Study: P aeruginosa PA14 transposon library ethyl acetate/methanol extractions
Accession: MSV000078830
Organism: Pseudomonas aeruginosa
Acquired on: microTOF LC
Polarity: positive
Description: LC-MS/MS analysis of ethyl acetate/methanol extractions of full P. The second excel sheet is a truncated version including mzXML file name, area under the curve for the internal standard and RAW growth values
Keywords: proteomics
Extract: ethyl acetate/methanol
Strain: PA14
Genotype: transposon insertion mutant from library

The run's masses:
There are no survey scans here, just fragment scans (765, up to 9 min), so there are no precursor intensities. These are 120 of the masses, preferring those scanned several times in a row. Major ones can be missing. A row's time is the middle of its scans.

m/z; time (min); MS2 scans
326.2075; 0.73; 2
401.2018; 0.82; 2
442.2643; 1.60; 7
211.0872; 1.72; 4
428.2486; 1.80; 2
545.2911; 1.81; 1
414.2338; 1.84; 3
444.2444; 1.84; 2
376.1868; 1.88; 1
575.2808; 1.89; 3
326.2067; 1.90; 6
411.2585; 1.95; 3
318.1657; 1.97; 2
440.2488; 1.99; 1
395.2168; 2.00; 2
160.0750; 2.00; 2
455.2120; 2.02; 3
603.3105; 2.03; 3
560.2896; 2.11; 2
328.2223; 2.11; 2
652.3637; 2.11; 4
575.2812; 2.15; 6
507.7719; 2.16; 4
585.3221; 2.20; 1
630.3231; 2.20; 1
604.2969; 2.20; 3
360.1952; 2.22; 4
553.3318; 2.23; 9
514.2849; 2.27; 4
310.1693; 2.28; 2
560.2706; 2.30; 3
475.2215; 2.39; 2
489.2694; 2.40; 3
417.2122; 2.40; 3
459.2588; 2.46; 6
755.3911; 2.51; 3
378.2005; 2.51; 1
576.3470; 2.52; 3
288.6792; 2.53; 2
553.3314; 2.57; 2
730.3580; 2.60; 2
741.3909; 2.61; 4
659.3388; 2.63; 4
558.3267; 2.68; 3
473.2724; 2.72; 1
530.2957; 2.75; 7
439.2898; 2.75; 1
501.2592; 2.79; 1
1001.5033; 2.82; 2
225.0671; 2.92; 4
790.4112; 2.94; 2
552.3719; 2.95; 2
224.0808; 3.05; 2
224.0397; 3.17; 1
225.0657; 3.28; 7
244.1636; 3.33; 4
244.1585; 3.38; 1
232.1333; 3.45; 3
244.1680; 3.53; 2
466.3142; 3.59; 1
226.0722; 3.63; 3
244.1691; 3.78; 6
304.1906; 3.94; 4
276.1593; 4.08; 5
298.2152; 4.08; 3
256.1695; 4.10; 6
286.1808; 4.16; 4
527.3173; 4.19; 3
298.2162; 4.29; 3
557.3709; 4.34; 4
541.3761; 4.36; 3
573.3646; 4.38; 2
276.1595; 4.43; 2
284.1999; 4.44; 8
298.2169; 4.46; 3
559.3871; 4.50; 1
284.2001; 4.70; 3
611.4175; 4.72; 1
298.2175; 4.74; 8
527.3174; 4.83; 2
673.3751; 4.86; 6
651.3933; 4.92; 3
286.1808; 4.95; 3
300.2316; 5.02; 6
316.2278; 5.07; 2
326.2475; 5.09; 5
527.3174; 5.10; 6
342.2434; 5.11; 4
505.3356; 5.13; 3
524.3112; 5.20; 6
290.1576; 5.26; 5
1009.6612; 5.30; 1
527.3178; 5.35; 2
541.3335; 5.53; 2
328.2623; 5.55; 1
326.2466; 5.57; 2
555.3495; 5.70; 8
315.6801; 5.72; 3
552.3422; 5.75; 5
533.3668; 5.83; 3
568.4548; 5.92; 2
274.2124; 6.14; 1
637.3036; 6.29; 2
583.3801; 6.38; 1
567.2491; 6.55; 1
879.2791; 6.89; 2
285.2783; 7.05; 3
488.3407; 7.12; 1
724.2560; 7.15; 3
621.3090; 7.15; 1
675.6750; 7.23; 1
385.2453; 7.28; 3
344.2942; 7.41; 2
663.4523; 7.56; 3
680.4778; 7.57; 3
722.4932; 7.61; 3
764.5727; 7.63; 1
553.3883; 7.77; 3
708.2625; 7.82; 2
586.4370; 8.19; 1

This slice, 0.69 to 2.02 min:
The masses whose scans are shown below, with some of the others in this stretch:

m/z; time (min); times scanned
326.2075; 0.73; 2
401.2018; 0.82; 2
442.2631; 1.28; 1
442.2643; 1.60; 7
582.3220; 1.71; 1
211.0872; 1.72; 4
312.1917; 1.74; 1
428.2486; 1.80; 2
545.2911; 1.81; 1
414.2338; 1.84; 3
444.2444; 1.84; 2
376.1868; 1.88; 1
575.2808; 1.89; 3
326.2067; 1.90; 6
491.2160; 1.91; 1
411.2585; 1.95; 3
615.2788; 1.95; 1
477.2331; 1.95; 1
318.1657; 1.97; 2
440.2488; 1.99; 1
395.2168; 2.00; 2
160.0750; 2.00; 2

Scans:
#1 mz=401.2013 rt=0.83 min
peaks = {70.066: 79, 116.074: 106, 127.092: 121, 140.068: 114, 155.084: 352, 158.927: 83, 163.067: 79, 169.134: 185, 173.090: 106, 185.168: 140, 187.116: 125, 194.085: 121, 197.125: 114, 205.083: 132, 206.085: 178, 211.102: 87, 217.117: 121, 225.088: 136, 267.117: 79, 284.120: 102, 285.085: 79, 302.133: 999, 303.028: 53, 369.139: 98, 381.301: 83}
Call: Ion C17H29N4O7+, likely [M+H]+ of C17H28N4O7; structure open. Class: Polypeptides. A better scan would help confirm this.
Candidates for C17H28N4O7 [M+H]+, with the chance of each: CC(C)C(N)C(=O)N1CCCC1C(=O)NCC(=O)NC(CCC(=O)O)C(=O)O (in silico) (0.16) | other (0.84)
Fragment ions: m/z 302.133 C12H20N3O6+ (C5H9NO lost) | m/z 285.085 C10H13N4O6+ (C7H16O lost) | m/z 267.117 C9H19N2O7+ (C8H10N2 lost) | m/z 225.088 C10H13N2O4+ (C7H16N2O3 lost) | m/z 217.117 C9H17N2O4+ (C8H12N2O3 lost) | m/z 211.102 C5H15N4O5+ (C12H14O2 lost) | m/z 205.083 C7H13N2O5+ (C10H16N2O2 lost) | m/z 197.125 C5H17N4O4+ | m/z 173.090 C7H13N2O3+ | m/z 169.134 C9H17N2O+ | m/z 155.084 C12H11+ | m/z 70.066 C4H8N+

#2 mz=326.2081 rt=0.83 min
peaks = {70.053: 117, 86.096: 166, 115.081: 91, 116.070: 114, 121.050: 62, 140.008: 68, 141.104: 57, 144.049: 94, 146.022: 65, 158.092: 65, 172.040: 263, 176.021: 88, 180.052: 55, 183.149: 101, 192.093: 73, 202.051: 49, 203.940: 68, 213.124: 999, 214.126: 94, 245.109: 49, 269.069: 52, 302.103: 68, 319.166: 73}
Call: Tentative composition C16H28N3O4+.
Candidates for C16H27N3O4 [M+H]+, with the chance of each: Ile-Pro-Pro, CCC(C)C(N)C(=O)N1CCCC1C(=O)N1CCCC1C(=O)O (0.35) | Leu-Pro-Pro, CC(C)CC(N)C(=O)N1CCCC1C(=O)N1CCCC1C(=O)O (0.11) | other (0.54)
Fragment ions: m/z 213.124 C10H17N2O3+ (C6H11NO lost) | m/z 183.149 C10H19N2O+ (C6H9NO3 lost) | m/z 172.040 C10H6NO2+ | m/z 158.092 C6H12N3O2+ (C10H16O2 lost) | m/z 141.104 C7H13N2O+ (C9H15NO3 lost) | m/z 140.008 C4H2N3O3+ (C12H26O lost) | m/z 121.050 C4H9O4+ | m/z 116.070 C5H10NO2+ | m/z 86.096 C5H12N+

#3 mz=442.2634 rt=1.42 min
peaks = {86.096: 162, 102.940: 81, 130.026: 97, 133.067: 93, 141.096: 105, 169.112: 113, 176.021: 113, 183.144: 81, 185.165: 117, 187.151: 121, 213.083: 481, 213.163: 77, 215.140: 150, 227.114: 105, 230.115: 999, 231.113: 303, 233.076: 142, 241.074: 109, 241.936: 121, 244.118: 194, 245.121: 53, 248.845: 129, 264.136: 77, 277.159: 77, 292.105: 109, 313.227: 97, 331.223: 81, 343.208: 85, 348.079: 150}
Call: Ion C20H36N5O6+, likely [M+H]+ of C20H35N5O6; structure open. A better scan would help confirm this.
Fragment ions: m/z 331.223 C16H31N2O5+ (C4H5N3O lost) | m/z 244.118 C11H18NO5+ (C9H18N4O lost) | m/z 233.076 C8H13N2O6+ | m/z 231.113 C13H15N2O2+ | m/z 227.114 C9H15N4O3+ | m/z 215.140 C10H19N2O3+ | m/z 213.163 C16H21+ | m/z 213.083 C4H13N4O6+ | m/z 185.165 C10H21N2O+ | m/z 130.026 C3H4N3O3+ | m/z 86.096 C5H12N+

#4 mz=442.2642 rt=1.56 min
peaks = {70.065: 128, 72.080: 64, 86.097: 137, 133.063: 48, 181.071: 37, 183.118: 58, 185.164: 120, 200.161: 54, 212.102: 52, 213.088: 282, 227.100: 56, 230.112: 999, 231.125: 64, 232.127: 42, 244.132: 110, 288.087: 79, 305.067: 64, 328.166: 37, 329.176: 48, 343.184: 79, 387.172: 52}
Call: Ion C20H36N5O6+, likely [M+H]+ of C20H35N5O6; structure open.
Candidates for C20H35N5O6 [M+H]+, with the chance of each: CCC(C)C(N)C(=O)NC(C(=O)N1CCCC1C(=O)NC(CC(N)=O)C(=O)O)C(C)C (in silico) (0.10) | CC(C)CC(N)C(=O)NC(C(=O)N1CCCC1C(=O)NC(CC(N)=O)C(=O)O)C(C)C (in silico) (0.05) | other (0.85)
Fragment ions: m/z 343.184 C16H27N2O6+ (C4H9N3 lost) | m/z 232.127 C9H18N3O4+ | m/z 230.112 C9H16N3O4+ | m/z 213.088 C9H13N2O4+ | m/z 212.102 C9H14N3O3+ | m/z 183.118 C14H15+ | m/z 86.097 C5H12N+ | m/z 72.080 C4H10N+ | m/z 70.065 C4H8N+

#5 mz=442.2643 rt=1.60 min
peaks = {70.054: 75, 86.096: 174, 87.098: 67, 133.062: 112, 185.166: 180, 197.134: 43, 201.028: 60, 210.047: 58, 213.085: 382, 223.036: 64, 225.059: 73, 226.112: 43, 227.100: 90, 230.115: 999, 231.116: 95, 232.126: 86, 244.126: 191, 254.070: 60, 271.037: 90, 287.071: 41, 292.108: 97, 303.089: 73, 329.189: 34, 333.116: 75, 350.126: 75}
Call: Ion C20H36N5O6+, likely [M+H]+ of C20H35N5O6; structure open.
Candidates for C20H35N5O6 [M+H]+, with the chance of each: CCC(C)C(N)C(=O)NC(C(=O)N1CCCC1C(=O)NC(CC(N)=O)C(=O)O)C(C)C (in silico) (0.10) | CC(C)CC(N)C(=O)NC(C(=O)N1CCCC1C(=O)NC(CC(N)=O)C(=O)O)C(C)C (in silico) (0.05) | other (0.85)
Fragment ions: m/z 230.115 C9H16N3O4+ | m/z 226.112 C5H16N5O5+ | m/z 223.036 C9H7N2O5+ | m/z 197.134 C15H17+ | m/z 185.166 C10H21N2O+ | m/z 133.062 C4H9N2O3+ | m/z 86.096 C5H12N+

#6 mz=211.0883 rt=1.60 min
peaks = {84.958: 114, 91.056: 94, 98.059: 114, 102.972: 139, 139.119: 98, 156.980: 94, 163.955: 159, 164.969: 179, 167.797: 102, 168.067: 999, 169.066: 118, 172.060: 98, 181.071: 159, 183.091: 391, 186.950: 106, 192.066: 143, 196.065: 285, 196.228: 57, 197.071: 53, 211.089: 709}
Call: Likely Pyocyanin, C[n+]1c2ccccc2nc2c([O-])cccc21 (C13H10N2O, [M+H]+). Class: Diazanaphthalenes.
Candidates for C13H10N2O [M+H]+, with the chance of each: Pyocyanin, C[n+]1c2ccccc2nc2c([O-])cccc21 (0.82) | other (0.18)
Fragment ions: m/z 211.089 C13H11N2O+ (precursor) | m/z 197.071 C12H9N2O+ (CH2 lost) | m/z 183.091 C12H11N2+ (CO lost) | m/z 169.066 C12H9O+ (CH2N2 lost) | m/z 91.056 C7H7+ (C6H4N2O lost)

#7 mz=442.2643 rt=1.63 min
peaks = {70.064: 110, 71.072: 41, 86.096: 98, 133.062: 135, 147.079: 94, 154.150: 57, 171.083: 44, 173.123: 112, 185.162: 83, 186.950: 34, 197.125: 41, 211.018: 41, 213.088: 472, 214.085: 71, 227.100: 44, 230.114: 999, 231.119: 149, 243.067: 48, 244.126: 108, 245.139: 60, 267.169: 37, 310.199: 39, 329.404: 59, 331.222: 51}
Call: Ion C20H36N5O6+, likely [M+H]+ of C20H35N5O6; structure open. A better scan would help confirm this.
Candidates for C20H35N5O6 [M+H]+, with the chance of each: CCC(C)C(N)C(=O)NC(C(=O)N1CCCC1C(=O)NC(CC(N)=O)C(=O)O)C(C)C (in silico) (0.08) | CC(C)CC(N)C(=O)NC(C(=O)N1CCCC1C(=O)NC(CC(N)=O)C(=O)O)C(C)C (in silico) (0.04) | other (0.88)
Fragment ions: m/z 331.222 C16H31N2O5+ (C4H5N3O lost) | m/z 245.139 C12H21O5+ (C8H15N5O lost) | m/z 244.126 C5H18N5O6+ (C15H18 lost) | m/z 230.114 C9H16N3O4+ | m/z 213.088 C9H13N2O4+ | m/z 197.125 C5H17N4O4+ | m/z 133.062 C4H9N2O3+ | m/z 86.096 C5H12N+ | m/z 70.064 C4H8N+

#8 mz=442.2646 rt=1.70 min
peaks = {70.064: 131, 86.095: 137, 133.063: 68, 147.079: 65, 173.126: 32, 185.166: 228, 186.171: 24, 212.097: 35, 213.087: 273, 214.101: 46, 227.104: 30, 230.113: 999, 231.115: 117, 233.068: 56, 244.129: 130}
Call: Ion C20H36N5O6+, likely [M+H]+ of C20H35N5O6; structure open.
Candidates for C20H35N5O6 [M+H]+, with the chance of each: CCC(C)C(N)C(=O)NC(C(=O)N1CCCC1C(=O)NC(CC(N)=O)C(=O)O)C(C)C (in silico) (0.10) | CC(C)CC(N)C(=O)NC(C(=O)N1CCCC1C(=O)NC(CC(N)=O)C(=O)O)C(C)C (in silico) (0.05) | other (0.85)
Fragment ions: m/z 244.129 C10H18N3O4+ (C10H18N2O2 lost) | m/z 233.068 C10H9N4O3+ | m/z 230.113 C9H16N3O4+ | m/z 214.101 C5H16N3O6+ | m/z 213.087 C9H13N2O4+ | m/z 185.166 C10H21N2O+ | m/z 86.095 C5H12N+ | m/z 70.064 C4H8N+

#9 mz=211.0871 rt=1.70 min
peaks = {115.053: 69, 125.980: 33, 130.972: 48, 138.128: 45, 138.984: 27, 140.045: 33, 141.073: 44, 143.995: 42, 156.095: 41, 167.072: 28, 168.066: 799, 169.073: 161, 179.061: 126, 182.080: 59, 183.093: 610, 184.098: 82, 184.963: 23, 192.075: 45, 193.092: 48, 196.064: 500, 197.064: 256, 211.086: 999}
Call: Ion C13H11N2O+, likely [M+H]+ of C13H10N2O; structure open. A better scan would help confirm this.
Candidates, with the chance of each: Pyocyanin, C[n+]1c2ccccc2nc2c([O-])cccc21 as [M+H]+ (0.42) | C[n+]1c2ccccc2nc2cc(O)ccc21 as [M]+ (0.04) | other (0.54)
Fragment ions: m/z 211.086 C13H11N2O+ (precursor) | m/z 183.093 C12H11N2+ (CO lost) | m/z 179.061 C12H7N2+ (CH4O lost) | m/z 115.053 C9H7+ (C4H4N2O lost)

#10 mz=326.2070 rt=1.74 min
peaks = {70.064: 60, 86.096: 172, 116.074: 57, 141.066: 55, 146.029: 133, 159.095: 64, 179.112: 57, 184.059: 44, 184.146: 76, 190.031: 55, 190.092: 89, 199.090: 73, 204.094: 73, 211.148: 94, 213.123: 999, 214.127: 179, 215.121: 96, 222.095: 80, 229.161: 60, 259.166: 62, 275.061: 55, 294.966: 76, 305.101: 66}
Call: Tentative composition C16H28N3O4+.
Candidates for C16H27N3O4 [M+H]+, with the chance of each: Ile-Pro-Pro, CCC(C)C(N)C(=O)N1CCCC1C(=O)N1CCCC1C(=O)O (0.34) | Leu-Pro-Pro, CC(C)CC(N)C(=O)N1CCCC1C(=O)N1CCCC1C(=O)O (0.12) | other (0.54)
Fragment ions: m/z 259.166 C12H23N2O4+ (C4H5N lost) | m/z 213.123 C10H17N2O3+ (C6H11NO lost) | m/z 184.059 C8H10NO4+ (C8H18N2 lost) | m/z 141.066 C6H9N2O2+ (C10H19NO2 lost) | m/z 86.096 C5H12N+ | m/z 70.064 C4H8N+

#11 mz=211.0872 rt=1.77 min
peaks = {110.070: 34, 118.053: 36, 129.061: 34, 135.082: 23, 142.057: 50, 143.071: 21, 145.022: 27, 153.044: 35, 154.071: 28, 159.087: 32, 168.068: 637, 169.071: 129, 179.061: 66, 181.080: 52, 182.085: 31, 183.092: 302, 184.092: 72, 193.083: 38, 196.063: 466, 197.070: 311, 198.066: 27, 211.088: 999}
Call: Likely Pyocyanin, C[n+]1c2ccccc2nc2c([O-])cccc21 (C13H10N2O, [M+H]+). Class: Diazanaphthalenes.
Candidates for C13H10N2O [M+H]+, with the chance of each: Pyocyanin, C[n+]1c2ccccc2nc2c([O-])cccc21 (0.88) | other (0.12)
Fragment ions: m/z 211.088 C13H11N2O+ (precursor) | m/z 197.070 C12H9N2O+ (CH2 lost) | m/z 183.092 C12H11N2+ (CO lost) | m/z 179.061 C12H7N2+ (CH4O lost)

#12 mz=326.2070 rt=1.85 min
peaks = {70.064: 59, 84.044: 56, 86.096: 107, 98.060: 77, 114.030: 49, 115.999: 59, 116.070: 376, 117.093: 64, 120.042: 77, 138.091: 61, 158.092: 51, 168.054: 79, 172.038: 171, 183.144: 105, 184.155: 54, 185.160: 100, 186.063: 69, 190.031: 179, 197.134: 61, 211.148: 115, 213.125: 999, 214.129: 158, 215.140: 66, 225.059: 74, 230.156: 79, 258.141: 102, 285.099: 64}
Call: Ion C16H28N3O4+, likely [M+H]+ of C16H27N3O4; structure open.
Candidates for C16H27N3O4 [M+H]+, with the chance of each: Ile-Pro-Pro, CCC(C)C(N)C(=O)N1CCCC1C(=O)N1CCCC1C(=O)O (0.31) | Leu-Pro-Pro, CC(C)CC(N)C(=O)N1CCCC1C(=O)N1CCCC1C(=O)O (0.30) | other (0.39)
Fragment ions: m/z 230.156 C15H20NO+ | m/z 215.140 C10H19N2O3+ (C6H9NO lost) | m/z 197.134 C15H17+ | m/z 172.038 C10H6NO2+ | m/z 168.054 C10H6N3+ | m/z 158.092 C6H12N3O2+ (C10H16O2 lost) | m/z 138.091 C8H12NO+ (C8H16N2O3 lost) | m/z 117.093 C6H13O2+ | m/z 116.070 C5H10NO2+ | m/z 115.999 C3H2NO4+ | m/z 114.030 C3H4N3O2+ | m/z 98.060 C5H8NO+ | m/z 86.096 C5H12N+ | m/z 84.044 C4H6NO+ | m/z 70.064 C4H8N+

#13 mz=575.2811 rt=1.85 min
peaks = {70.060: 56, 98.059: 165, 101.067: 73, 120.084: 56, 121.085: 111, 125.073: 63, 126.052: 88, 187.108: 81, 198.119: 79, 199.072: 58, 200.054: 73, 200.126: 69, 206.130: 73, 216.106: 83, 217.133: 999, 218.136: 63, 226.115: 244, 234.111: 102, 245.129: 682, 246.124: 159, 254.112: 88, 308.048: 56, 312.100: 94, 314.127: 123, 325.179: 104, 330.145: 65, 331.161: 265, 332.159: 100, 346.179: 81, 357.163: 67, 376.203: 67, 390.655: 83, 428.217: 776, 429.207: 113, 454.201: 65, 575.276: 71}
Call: Tentatively NC(=O)CCC(NC(=O)C1CCCN1C(=O)C1CCCN1C(=O)C(N)Cc1ccccc1)C(=O)NC(CO)C(=O)O or a related isomer (C27H38N6O8, [M+H]+). Class: Polypeptides. A better scan would help confirm this.
Fragment ions: m/z 575.276 C27H39N6O8+ (precursor) | m/z 454.201 C24H28N3O6+ (C3H11N3O2 lost) | m/z 376.203 C23H26N3O2+ (C4H13N3O6 lost) | m/z 330.145 C17H20N3O4+ | m/z 246.124 C13H16N3O2+ | m/z 245.129 C14H17N2O2+ | m/z 234.111 C13H16NO3+ | m/z 226.115 C5H16N5O5+ | m/z 217.133 C13H17N2O+ | m/z 187.108 C8H15N2O3+ | m/z 121.085 C5H13O3+

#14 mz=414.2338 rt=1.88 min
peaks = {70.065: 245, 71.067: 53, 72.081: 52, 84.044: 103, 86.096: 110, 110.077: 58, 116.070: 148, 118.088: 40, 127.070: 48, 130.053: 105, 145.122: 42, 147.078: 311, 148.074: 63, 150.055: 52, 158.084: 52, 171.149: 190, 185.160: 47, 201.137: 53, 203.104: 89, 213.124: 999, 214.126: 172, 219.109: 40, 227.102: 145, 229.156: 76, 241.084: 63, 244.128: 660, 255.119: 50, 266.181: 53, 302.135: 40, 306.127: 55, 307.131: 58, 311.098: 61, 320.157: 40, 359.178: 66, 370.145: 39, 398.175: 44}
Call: Ion C18H32N5O6+, likely [M+H]+ of C18H31N5O6; structure open. A better scan would help confirm this.
Fragment ions: m/z 307.131 C15H19N2O5+ | m/z 266.181 C9H24N5O4+ (C9H8O2 lost) | m/z 244.128 C10H18N3O4+ (C8H14N2O2 lost) | m/z 227.102 C10H15N2O4+ (C8H17N3O2 lost) | m/z 219.109 C7H15N4O4+ (C11H17NO2 lost) | m/z 213.124 C10H17N2O3+ | m/z 203.104 C8H15N2O4+ | m/z 201.137 C13H17N2+ | m/z 171.149 C9H19N2O+ | m/z 150.055 C8H8NO2+ | m/z 147.078 C5H11N2O3+ | m/z 145.122 C8H17O2+ | m/z 116.070 C5H10NO2+ | m/z 86.096 C5H12N+ | m/z 84.044 C4H6NO+ | m/z 72.081 C4H10N+ | m/z 70.065 C4H8N+

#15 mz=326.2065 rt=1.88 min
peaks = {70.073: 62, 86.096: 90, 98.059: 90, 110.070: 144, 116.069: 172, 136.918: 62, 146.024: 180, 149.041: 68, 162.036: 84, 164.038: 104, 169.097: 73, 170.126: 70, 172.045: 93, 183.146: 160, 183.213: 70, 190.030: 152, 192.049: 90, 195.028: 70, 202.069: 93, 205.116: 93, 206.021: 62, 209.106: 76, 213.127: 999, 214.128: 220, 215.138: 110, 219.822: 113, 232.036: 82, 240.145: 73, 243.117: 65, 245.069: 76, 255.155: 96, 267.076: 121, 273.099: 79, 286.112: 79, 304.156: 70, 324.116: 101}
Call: Tentative composition C16H28N3O4+.
Candidates for C16H27N3O4 [M+H]+, with the chance of each: Ile-Pro-Pro, CCC(C)C(N)C(=O)N1CCCC1C(=O)N1CCCC1C(=O)O (0.38) | Leu-Pro-Pro, CC(C)CC(N)C(=O)N1CCCC1C(=O)N1CCCC1C(=O)O (0.17) | other (0.45)
Fragment ions: m/z 215.138 C10H19N2O3+ (C6H9NO lost) | m/z 213.127 C15H17O+ | m/z 209.106 C14H13N2+ | m/z 205.116 C8H17N2O4+ (C8H11N lost) | m/z 169.097 C8H13N2O2+ (C8H15NO2 lost) | m/z 116.069 C5H10NO2+ | m/z 110.070 C5H8N3+ | m/z 98.059 C5H8NO+ | m/z 86.096 C5H12N+

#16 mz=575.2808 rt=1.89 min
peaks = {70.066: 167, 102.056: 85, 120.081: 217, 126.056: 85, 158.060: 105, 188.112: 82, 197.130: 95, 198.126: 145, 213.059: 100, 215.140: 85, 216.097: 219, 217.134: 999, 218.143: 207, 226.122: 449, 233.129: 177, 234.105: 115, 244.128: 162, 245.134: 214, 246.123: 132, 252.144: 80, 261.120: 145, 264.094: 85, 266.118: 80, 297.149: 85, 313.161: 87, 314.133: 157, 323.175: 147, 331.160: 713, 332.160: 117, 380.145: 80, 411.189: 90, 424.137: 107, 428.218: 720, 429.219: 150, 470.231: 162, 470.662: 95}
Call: Tentatively NC(=O)CCC(NC(=O)C1CCCN1C(=O)C1CCCN1C(=O)C(N)Cc1ccccc1)C(=O)NC(CO)C(=O)O or a related isomer (C27H38N6O8, [M+H]+). A better scan would help confirm this.
Fragment ions: m/z 470.231 C25H32N3O6+ (C2H7N3O2 lost) | m/z 266.118 C17H16NO2+ | m/z 264.094 C7H14N5O6+ | m/z 261.120 C9H17N4O5+ | m/z 246.123 C13H16N3O2+ | m/z 234.105 C15H12N3+ | m/z 233.129 C13H17N2O2+ | m/z 226.122 C15H16NO+ | m/z 217.134 C13H17N2O+ | m/z 216.097 C8H14N3O4+ | m/z 198.126 C14H16N+ | m/z 197.130 C10H17N2O2+ | m/z 158.060 C10H8NO+ | m/z 126.056 C6H8NO2+ | m/z 120.081 C8H10N+ | m/z 102.056 C4H8NO2+ | m/z 70.066 C4H8N+

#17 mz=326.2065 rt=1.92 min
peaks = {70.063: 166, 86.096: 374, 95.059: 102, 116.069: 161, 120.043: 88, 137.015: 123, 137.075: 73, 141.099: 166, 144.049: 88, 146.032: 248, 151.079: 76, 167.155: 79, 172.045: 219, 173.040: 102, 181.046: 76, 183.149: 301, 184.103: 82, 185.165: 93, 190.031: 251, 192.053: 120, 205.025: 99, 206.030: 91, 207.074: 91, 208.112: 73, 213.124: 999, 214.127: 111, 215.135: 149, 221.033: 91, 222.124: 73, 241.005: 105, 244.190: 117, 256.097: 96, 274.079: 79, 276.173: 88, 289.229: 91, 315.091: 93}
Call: Ion C16H28N3O4+, likely [M+H]+ of C16H27N3O4; structure open.
Candidates for C16H27N3O4 [M+H]+, with the chance of each: Ile-Pro-Pro, CCC(C)C(N)C(=O)N1CCCC1C(=O)N1CCCC1C(=O)O (0.33) | Leu-Pro-Pro, CC(C)CC(N)C(=O)N1CCCC1C(=O)N1CCCC1C(=O)O (0.28) | other (0.39)
Fragment ions: m/z 276.173 C15H22N3O2+ | m/z 244.190 C13H26NO3+ (C3H2N2O lost) | m/z 222.124 C11H16N3O2+ (C5H12O2 lost) | m/z 213.124 C10H17N2O3+ (C6H11NO lost) | m/z 208.112 C15H14N+ | m/z 185.165 C10H21N2O+ (C6H7NO3 lost) | m/z 183.149 C10H19N2O+ (C6H9NO3 lost) | m/z 167.155 C10H19N2+ (C6H9NO4 lost) | m/z 120.043 C7H6NO+ | m/z 116.069 C5H10NO2+ | m/z 95.059 C5H7N2+ | m/z 86.096 C5H12N+

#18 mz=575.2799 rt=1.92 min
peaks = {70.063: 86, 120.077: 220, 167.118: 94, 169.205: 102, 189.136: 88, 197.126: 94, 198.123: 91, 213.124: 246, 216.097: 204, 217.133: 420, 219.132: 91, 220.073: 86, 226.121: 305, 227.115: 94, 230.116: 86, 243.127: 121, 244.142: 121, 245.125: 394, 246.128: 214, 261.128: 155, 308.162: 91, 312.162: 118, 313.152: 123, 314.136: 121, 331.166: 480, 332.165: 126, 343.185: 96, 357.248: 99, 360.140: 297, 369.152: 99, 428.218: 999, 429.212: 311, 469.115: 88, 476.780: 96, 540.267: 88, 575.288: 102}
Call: Tentatively NC(=O)CCC(NC(=O)C1CCCN1C(=O)C1CCCN1C(=O)C(N)Cc1ccccc1)C(=O)NC(CO)C(=O)O or a related isomer (C27H38N6O8, [M+H]+). Class: Polypeptides. A better scan would help confirm this.
Fragment ions: m/z 575.288 C27H39N6O8+ (precursor) | m/z 332.165 C22H22NO2+ | m/z 246.128 C18H16N+ | m/z 245.125 C9H17N4O4+ | m/z 243.127 C6H19N4O6+ | m/z 217.133 C13H17N2O+ | m/z 216.097 C8H14N3O4+ | m/z 213.124 C10H17N2O3+ | m/z 198.123 C9H16N3O2+ | m/z 197.126 C5H17N4O4+ | m/z 167.118 C9H15N2O+ | m/z 120.077 C3H10N3O2+

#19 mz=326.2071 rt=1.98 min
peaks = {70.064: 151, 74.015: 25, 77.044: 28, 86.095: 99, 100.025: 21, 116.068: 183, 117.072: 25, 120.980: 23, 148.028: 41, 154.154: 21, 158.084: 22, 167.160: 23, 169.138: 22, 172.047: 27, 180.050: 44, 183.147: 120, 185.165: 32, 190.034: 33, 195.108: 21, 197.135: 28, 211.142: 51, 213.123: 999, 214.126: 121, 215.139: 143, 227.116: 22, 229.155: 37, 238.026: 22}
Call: Tentatively Ile-Pro-Pro, CCC(C)C(N)C(=O)N1CCCC1C(=O)N1CCCC1C(=O)O or a related isomer (C16H27N3O4, [M+H]+). Class: Polypeptides.
Candidates for C16H27N3O4 [M+H]+, with the chance of each: Ile-Pro-Pro, CCC(C)C(N)C(=O)N1CCCC1C(=O)N1CCCC1C(=O)O (0.34) | Leu-Pro-Pro, CC(C)CC(N)C(=O)N1CCCC1C(=O)N1CCCC1C(=O)O (0.30) | other (0.36)
Fragment ions: m/z 215.139 C10H19N2O3+ (C6H9NO lost) | m/z 213.123 C10H17N2O3+ (C6H11NO lost) | m/z 211.142 C11H19N2O2+ (C5H9NO2 lost) | m/z 86.095 C5H12N+ | m/z 70.064 C4H8N+

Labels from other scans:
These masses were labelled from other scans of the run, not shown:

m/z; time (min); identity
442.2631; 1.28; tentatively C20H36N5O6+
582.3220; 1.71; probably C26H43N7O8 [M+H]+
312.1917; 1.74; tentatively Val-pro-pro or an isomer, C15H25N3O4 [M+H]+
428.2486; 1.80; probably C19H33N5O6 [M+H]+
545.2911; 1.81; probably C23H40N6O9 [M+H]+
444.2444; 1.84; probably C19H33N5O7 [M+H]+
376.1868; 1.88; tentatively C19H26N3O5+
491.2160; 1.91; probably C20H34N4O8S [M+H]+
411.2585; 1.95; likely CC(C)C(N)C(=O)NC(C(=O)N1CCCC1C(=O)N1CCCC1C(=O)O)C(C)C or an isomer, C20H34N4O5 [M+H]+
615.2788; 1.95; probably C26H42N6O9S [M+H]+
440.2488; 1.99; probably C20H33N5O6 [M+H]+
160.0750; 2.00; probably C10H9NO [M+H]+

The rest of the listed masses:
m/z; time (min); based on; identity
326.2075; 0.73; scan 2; tentatively C16H28N3O4+
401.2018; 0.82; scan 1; probably C17H28N4O7 [M+H]+
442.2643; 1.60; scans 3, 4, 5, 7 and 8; probably C20H35N5O6 [M+H]+
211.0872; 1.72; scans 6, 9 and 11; likely Pyocyanin, C13H10N2O [M+H]+
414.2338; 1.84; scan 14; probably C18H31N5O6 [M+H]+
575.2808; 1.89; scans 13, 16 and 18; tentatively NC(=O)CCC(NC(=O)C1CCCN1C(=O)C1CCCN1C(=O)C(N)Cc1ccccc1)C(=O)NC(CO)C(=O)O or an isomer, C27H38N6O8 [M+H]+
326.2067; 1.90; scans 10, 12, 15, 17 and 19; tentatively Ile-Pro-Pro or an isomer, C16H27N3O4 [M+H]+
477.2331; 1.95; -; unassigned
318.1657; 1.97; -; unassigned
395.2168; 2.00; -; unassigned